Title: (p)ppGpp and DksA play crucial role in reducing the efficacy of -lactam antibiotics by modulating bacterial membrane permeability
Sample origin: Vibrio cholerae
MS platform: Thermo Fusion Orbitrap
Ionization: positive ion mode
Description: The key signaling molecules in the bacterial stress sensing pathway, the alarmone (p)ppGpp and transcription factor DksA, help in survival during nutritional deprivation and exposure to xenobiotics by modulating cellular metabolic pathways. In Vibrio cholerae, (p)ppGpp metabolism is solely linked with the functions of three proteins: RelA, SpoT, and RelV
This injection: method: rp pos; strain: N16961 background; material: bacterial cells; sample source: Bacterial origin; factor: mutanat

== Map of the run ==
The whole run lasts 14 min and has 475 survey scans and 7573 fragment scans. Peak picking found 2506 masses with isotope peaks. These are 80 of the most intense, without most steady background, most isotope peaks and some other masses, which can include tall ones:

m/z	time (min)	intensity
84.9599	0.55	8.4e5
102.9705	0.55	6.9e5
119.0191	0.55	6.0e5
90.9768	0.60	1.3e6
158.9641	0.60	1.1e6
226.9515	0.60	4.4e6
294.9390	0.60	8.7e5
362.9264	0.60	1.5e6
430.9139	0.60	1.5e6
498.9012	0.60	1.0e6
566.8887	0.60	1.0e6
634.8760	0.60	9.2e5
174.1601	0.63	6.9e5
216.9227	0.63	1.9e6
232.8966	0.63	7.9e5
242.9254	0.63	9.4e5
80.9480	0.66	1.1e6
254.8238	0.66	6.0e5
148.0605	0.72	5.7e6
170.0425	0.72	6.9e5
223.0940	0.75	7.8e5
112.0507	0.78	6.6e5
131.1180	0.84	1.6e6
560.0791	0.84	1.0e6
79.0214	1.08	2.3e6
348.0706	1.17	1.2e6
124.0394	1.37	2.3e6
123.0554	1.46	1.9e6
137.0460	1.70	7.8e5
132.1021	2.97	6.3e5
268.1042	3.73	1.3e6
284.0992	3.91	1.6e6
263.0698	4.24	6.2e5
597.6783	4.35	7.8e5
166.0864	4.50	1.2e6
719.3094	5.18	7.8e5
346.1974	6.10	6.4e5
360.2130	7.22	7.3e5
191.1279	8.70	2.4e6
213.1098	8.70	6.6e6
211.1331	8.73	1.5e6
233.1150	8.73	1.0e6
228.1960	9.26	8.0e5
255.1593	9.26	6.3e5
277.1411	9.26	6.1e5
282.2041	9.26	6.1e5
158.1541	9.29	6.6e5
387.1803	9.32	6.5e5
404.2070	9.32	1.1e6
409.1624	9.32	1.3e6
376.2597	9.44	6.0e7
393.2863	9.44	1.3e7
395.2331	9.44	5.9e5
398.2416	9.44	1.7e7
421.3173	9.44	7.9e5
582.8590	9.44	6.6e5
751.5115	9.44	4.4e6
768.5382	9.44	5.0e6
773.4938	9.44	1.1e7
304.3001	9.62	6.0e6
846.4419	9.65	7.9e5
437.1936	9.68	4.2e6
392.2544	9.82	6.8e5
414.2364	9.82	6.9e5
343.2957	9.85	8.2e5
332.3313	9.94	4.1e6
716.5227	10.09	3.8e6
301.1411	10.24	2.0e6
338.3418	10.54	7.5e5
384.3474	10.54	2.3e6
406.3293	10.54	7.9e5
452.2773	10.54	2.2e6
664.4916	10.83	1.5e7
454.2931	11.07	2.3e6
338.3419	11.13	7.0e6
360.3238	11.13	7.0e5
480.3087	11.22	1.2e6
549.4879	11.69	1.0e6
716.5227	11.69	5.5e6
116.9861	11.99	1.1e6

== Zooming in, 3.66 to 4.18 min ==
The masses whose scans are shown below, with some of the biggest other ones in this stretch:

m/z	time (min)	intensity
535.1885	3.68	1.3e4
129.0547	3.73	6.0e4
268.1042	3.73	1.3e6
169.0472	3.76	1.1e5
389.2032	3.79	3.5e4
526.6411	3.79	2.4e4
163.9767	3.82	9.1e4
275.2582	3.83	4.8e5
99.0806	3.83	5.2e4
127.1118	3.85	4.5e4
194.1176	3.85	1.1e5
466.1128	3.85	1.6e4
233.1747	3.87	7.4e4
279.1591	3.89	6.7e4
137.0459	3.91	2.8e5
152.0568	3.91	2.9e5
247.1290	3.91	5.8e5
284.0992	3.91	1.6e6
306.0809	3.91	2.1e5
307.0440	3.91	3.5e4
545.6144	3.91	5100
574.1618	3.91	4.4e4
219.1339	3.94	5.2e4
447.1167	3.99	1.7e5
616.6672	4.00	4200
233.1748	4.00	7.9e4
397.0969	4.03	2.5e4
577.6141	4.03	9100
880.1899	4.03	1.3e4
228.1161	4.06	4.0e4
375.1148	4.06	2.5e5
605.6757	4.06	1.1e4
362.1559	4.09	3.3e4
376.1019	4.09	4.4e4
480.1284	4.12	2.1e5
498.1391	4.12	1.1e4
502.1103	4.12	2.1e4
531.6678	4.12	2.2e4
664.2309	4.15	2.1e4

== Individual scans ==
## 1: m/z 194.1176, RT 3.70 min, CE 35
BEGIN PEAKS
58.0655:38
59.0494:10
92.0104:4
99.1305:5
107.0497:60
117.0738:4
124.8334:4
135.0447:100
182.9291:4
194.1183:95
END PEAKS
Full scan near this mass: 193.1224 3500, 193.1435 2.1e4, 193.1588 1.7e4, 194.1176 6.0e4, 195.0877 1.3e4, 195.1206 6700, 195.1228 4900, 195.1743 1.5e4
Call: [M]+ of C11H16NO2; best candidate, uncertain: (4-carboxyphenyl)methyl-trimethylazanium, C[N+](C)(C)Cc1ccc(C(=O)O)cc1.
Structure candidates for C11H16NO2 [M]+, most likely first: 56% (4-carboxyphenyl)methyl-trimethylazanium, C[N+](C)(C)Cc1ccc(C(=O)O)cc1; 6% (3-carboxyphenyl)methyl-trimethylazanium, C[N+](C)(C)Cc1cccc(C(=O)O)c1; 38% none of these
Peak formulas, by exact mass: 58.0655 C3H8N+; 59.0494 C3H7O+; 107.0497 C7H7O+; 135.0447 C8H7O2+; 194.1183 C11H16NO2+ (precursor)

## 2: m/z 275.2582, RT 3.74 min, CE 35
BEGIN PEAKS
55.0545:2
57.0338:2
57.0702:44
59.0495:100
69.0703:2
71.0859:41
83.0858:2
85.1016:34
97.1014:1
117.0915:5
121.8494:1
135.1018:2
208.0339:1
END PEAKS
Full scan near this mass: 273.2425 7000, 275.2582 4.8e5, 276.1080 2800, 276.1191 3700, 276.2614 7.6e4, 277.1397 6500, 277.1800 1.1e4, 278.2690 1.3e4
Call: C16H35O3+; most likely C16H34O3 as [M+H]+. No structure assigned.
Structure candidates for C16H34O3 [M+H]+, most likely first: 11% 1-(1-decoxypropan-2-yloxy)propan-2-ol, CCCCCCCCCCOCC(C)OCC(C)O; 8% CC(C)CCCC(C)CCOCC(C)OCC(C)O (in silico); 81% none of these
Peak formulas, by exact mass: 57.0702 C4H9+; 59.0495 C3H7O+; 71.0859 C5H11+; 85.1016 C6H13+; 117.0915 C6H13O2+

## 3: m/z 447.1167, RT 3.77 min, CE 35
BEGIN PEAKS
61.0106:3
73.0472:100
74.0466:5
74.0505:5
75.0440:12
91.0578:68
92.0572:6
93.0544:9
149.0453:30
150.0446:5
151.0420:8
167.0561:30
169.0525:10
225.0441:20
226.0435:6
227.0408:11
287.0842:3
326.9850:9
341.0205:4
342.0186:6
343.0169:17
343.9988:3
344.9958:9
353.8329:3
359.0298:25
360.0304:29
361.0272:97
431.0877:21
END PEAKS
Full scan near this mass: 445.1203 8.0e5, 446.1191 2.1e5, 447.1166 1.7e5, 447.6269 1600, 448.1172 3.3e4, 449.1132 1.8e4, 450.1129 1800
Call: Fragments with one fitting formula: 149.0453 C5H9O5+, 75.0440 C3H7O2+. No formula scored well. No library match.

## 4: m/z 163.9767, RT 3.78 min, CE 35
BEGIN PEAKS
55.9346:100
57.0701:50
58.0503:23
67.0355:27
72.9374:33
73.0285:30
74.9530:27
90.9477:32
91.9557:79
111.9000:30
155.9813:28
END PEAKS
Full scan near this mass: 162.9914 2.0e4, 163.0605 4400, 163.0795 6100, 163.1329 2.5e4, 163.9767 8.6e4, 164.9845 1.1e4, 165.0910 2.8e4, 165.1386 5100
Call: Reads as inorganic or metal-containing ion.

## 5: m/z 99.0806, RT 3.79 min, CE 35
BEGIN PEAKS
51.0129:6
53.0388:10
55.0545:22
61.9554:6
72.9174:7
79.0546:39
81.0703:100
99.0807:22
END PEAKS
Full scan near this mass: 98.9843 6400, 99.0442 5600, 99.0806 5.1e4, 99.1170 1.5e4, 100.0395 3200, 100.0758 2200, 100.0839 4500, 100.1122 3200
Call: C6H11O+; most likely C6H10O as [M+H]+. No structure assigned.
Structure candidates for C6H10O [M+H]+, most likely first: 21% Cyclohexanone, O=C1CCCCC1; 8% 3-methylcyclopentanone, CC1CCC(=O)C1; 7% 4-hexen-3-one, CC=CC(=O)CC; 64% none of these
Peak formulas, by exact mass: 53.0388 C4H5+; 55.0545 C4H7+; 81.0703 C6H9+; 99.0807 C6H11O+ (precursor)

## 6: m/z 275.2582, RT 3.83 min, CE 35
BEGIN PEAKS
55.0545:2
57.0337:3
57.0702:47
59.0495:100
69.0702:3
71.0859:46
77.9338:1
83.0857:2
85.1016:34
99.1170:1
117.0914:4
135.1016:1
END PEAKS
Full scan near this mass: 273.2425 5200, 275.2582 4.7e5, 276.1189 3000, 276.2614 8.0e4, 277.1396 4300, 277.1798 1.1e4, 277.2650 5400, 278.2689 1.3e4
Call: C16H35O3+; most likely C16H34O3 as [M+H]+. No structure assigned.
Structure candidates for C16H34O3 [M+H]+, most likely first: 11% 1-(1-decoxypropan-2-yloxy)propan-2-ol, CCCCCCCCCCOCC(C)OCC(C)O; 8% CC(C)CCCC(C)CCOCC(C)OCC(C)O (in silico); 81% none of these
Peak formulas, by exact mass: 57.0702 C4H9+; 59.0495 C3H7O+; 71.0859 C5H11+; 85.1016 C6H13+; 117.0914 C6H13O2+

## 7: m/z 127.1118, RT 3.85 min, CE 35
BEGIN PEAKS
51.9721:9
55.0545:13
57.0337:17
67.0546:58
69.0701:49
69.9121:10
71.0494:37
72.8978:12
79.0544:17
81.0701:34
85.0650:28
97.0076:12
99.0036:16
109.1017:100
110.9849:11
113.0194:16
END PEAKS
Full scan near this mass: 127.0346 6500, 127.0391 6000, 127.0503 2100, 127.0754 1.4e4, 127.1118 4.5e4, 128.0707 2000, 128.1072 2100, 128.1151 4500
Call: C8H15O+; most likely C8H14O as [M+H]+. No structure assigned.
Peak formulas, by exact mass: 55.0545 C4H7+; 57.0337 C3H5O+; 67.0546 C5H7+; 69.0701 C5H9+; 71.0494 C4H7O+; 79.0544 C6H7+; 81.0701 C6H9+; 85.0650 C5H9O+; 109.1017 C8H13+

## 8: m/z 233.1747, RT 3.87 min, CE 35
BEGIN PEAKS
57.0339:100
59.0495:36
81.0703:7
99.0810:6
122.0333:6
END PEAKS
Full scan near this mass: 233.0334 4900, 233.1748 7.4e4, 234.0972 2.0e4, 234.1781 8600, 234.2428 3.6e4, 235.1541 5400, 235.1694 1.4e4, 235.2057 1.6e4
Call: Composition C12H25O4+; not identified further.
Structure candidates, most likely first: 5% C=CCOCC(C)OCC(C)OCC(C)O as [M+H]+; 5% Tetrapropylene glycol, CC(O)COC(C)COC(C)COC(C)CO as [M+H-H2O]+; 90% none of these
Peak formulas, by exact mass: 57.0339 C3H5O+; 59.0495 C3H7O+; 81.0703 C6H9+; 99.0810 C6H11O+

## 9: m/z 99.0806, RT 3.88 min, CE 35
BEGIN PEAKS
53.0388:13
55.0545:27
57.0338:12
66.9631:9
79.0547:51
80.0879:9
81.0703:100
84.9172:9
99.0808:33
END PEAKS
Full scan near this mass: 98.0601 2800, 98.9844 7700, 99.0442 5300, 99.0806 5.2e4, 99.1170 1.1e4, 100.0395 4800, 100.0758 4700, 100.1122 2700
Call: C6H11O+; most likely C6H10O as [M+H]+. No structure assigned.
Structure candidates for C6H10O [M+H]+, most likely first: 21% Cyclohexanone, O=C1CCCCC1; 8% 3-methylcyclopentanone, CC1CCC(=O)C1; 7% 4-hexen-3-one, CC=CC(=O)CC; 64% none of these
Peak formulas, by exact mass: 53.0388 C4H5+; 55.0545 C4H7+; 57.0338 C3H5O+; 81.0703 C6H9+; 99.0808 C6H11O+ (precursor)

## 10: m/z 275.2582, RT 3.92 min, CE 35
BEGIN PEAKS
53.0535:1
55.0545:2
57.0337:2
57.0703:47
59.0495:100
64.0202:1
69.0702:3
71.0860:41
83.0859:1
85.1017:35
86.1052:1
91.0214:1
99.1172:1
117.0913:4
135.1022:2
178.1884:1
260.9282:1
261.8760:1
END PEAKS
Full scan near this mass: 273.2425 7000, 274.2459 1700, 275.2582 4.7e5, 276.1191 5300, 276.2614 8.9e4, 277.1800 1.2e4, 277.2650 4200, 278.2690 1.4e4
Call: C16H35O3+; most likely C16H34O3 as [M+H]+. No structure assigned.
Structure candidates for C16H34O3 [M+H]+, most likely first: 11% 1-(1-decoxypropan-2-yloxy)propan-2-ol, CCCCCCCCCCOCC(C)OCC(C)O; 8% CC(C)CCCC(C)CCOCC(C)OCC(C)O (in silico); 81% none of these
Peak formulas, by exact mass: 57.0703 C4H9+; 59.0495 C3H7O+; 71.0860 C5H11+; 85.1017 C6H13+; 117.0913 C6H13O2+

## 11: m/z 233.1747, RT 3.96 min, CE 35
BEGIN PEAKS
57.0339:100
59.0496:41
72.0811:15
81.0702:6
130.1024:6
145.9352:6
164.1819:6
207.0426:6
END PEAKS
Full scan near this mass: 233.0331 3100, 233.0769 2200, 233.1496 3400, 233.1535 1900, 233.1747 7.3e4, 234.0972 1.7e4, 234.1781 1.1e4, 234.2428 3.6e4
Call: Composition C12H25O4+; not identified further.
Structure candidates, most likely first: 5% C=CCOCC(C)OCC(C)OCC(C)O as [M+H]+; 5% Tetrapropylene glycol, CC(O)COC(C)COC(C)COC(C)CO as [M+H-H2O]+; 90% none of these
Peak formulas, by exact mass: 57.0339 C3H5O+; 59.0496 C3H7O+; 81.0702 C6H9+

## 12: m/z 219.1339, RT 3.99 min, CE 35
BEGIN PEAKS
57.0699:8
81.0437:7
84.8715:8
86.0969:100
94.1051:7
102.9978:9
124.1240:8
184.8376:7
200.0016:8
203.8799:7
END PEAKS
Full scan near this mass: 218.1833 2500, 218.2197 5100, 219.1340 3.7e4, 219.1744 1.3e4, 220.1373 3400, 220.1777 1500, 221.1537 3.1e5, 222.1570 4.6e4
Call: Composition C9H19N2O4+; not identified further. Class: Carboxylic acids and derivatives.
Peak formulas, by exact mass: 57.0699 C4H9+; 86.0969 C5H12N+

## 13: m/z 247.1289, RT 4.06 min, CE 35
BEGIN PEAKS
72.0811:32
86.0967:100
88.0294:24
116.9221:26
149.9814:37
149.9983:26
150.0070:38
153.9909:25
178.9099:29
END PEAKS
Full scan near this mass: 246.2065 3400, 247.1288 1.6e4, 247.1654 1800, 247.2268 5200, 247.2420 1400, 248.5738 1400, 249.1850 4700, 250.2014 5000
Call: Composition C10H19N2O5+; not identified further. A better scan would help confirm this. Much of the strong signal is not assigned to this ion.

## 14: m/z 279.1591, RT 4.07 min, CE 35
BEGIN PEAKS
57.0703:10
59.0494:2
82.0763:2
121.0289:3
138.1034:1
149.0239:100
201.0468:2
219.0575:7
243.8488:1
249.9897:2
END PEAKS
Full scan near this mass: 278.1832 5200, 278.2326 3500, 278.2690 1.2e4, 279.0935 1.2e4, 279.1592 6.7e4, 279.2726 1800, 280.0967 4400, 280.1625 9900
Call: Likely Dibutyl phthalate, CCCCOC(=O)c1ccccc1C(=O)OCCCC or a close isomer (C16H22O4, [M+H]+). Class: Benzene and substituted derivatives.
Peak formulas, by exact mass: 57.0703 C4H9+; 149.0239 C8H5O3+

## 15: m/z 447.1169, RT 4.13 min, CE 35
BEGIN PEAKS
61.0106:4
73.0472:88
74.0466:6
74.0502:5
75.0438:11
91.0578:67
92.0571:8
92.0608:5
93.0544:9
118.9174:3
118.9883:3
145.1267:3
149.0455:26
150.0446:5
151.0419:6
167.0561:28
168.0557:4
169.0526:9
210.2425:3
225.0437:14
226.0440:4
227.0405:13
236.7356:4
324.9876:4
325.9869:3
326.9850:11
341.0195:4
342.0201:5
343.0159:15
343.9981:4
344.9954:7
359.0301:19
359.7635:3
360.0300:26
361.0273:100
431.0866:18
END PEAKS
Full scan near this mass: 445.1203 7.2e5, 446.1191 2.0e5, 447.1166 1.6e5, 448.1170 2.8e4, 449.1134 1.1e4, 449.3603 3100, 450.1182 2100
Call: Fragments with one fitting formula: 149.0455 C5H9O5+, 75.0438 C3H7O2+. No formula scored well. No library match.

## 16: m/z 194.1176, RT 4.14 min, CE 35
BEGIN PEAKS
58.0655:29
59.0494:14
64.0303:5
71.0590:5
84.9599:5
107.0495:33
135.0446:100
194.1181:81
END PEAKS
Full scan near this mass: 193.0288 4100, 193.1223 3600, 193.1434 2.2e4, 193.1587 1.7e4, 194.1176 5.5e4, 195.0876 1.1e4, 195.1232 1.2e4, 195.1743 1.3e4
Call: [M]+ of C11H16NO2; best candidate, uncertain: (4-carboxyphenyl)methyl-trimethylazanium, C[N+](C)(C)Cc1ccc(C(=O)O)cc1.
Structure candidates for C11H16NO2 [M]+, most likely first: 56% (4-carboxyphenyl)methyl-trimethylazanium, C[N+](C)(C)Cc1ccc(C(=O)O)cc1; 6% (3-carboxyphenyl)methyl-trimethylazanium, C[N+](C)(C)Cc1cccc(C(=O)O)c1; 38% none of these
Peak formulas, by exact mass: 58.0655 C3H8N+; 59.0494 C3H7O+; 107.0495 C7H7O+; 135.0446 C8H7O2+; 194.1181 C11H16NO2+ (precursor)

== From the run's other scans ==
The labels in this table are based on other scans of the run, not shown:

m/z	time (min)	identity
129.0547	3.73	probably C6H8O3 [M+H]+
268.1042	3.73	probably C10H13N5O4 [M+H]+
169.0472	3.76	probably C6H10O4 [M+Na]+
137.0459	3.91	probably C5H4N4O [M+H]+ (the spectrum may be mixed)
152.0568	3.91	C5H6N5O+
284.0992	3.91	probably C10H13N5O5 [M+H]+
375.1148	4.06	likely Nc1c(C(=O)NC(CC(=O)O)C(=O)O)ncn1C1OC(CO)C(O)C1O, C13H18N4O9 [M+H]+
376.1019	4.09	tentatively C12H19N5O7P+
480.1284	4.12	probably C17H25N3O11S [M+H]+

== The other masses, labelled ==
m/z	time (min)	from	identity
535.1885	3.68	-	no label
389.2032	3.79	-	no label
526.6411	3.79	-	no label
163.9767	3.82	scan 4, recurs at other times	probably an inorganic or metal-containing ion (perhaps background, or a peak's tail)
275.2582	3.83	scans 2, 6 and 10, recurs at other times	probably C16H34O3 [M+H]+ (perhaps background, or a peak's tail)
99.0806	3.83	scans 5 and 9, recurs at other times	probably C6H10O [M+H]+ (perhaps background, or a peak's tail)
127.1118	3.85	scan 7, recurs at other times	probably C8H14O [M+H]+ (perhaps background, or a peak's tail)
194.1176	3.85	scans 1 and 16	tentatively (4-carboxyphenyl)methyl-trimethylazanium, C11H16NO2 [M]+, usually a lab contaminant
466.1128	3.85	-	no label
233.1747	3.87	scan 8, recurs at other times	C12H25O4+ (perhaps background, or a peak's tail)
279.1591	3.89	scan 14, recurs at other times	likely Dibutyl phthalate or an isomer, C16H22O4 [M+H]+, usually a lab contaminant (perhaps background, or a peak's tail)
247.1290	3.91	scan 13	probably C10H19N2O5+ (the spectrum may be mixed)
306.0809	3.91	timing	probably [M+Na]+ of the molecule that gives 284.0992 (C10H13N5O5)
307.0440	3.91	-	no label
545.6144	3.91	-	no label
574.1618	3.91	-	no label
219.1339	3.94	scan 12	C9H19N2O4+
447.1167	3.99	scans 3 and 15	no label
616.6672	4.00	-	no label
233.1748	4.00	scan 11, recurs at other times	C12H25O4+ (perhaps background, or a peak's tail)
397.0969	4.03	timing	probably [M+Na]+ of the molecule that gives 375.1148 (C13H18N4O9)
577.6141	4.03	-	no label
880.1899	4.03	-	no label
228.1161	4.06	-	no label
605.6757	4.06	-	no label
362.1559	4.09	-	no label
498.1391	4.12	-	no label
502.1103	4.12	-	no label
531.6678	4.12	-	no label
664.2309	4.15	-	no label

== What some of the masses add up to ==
- At 3.91 min, 2 masses probably come from one molecule, C10H13N5O5: 284.0992 [M+H]+ and 306.0809 [M+Na]+.
- At 4.06 min, 2 masses probably come from one molecule, likely Nc1c(C(=O)NC(CC(=O)O)C(=O)O)ncn1C1OC(CO)C(O)C1O (C13H18N4O9): 375.1148 [M+H]+ and 397.0969 [M+Na]+.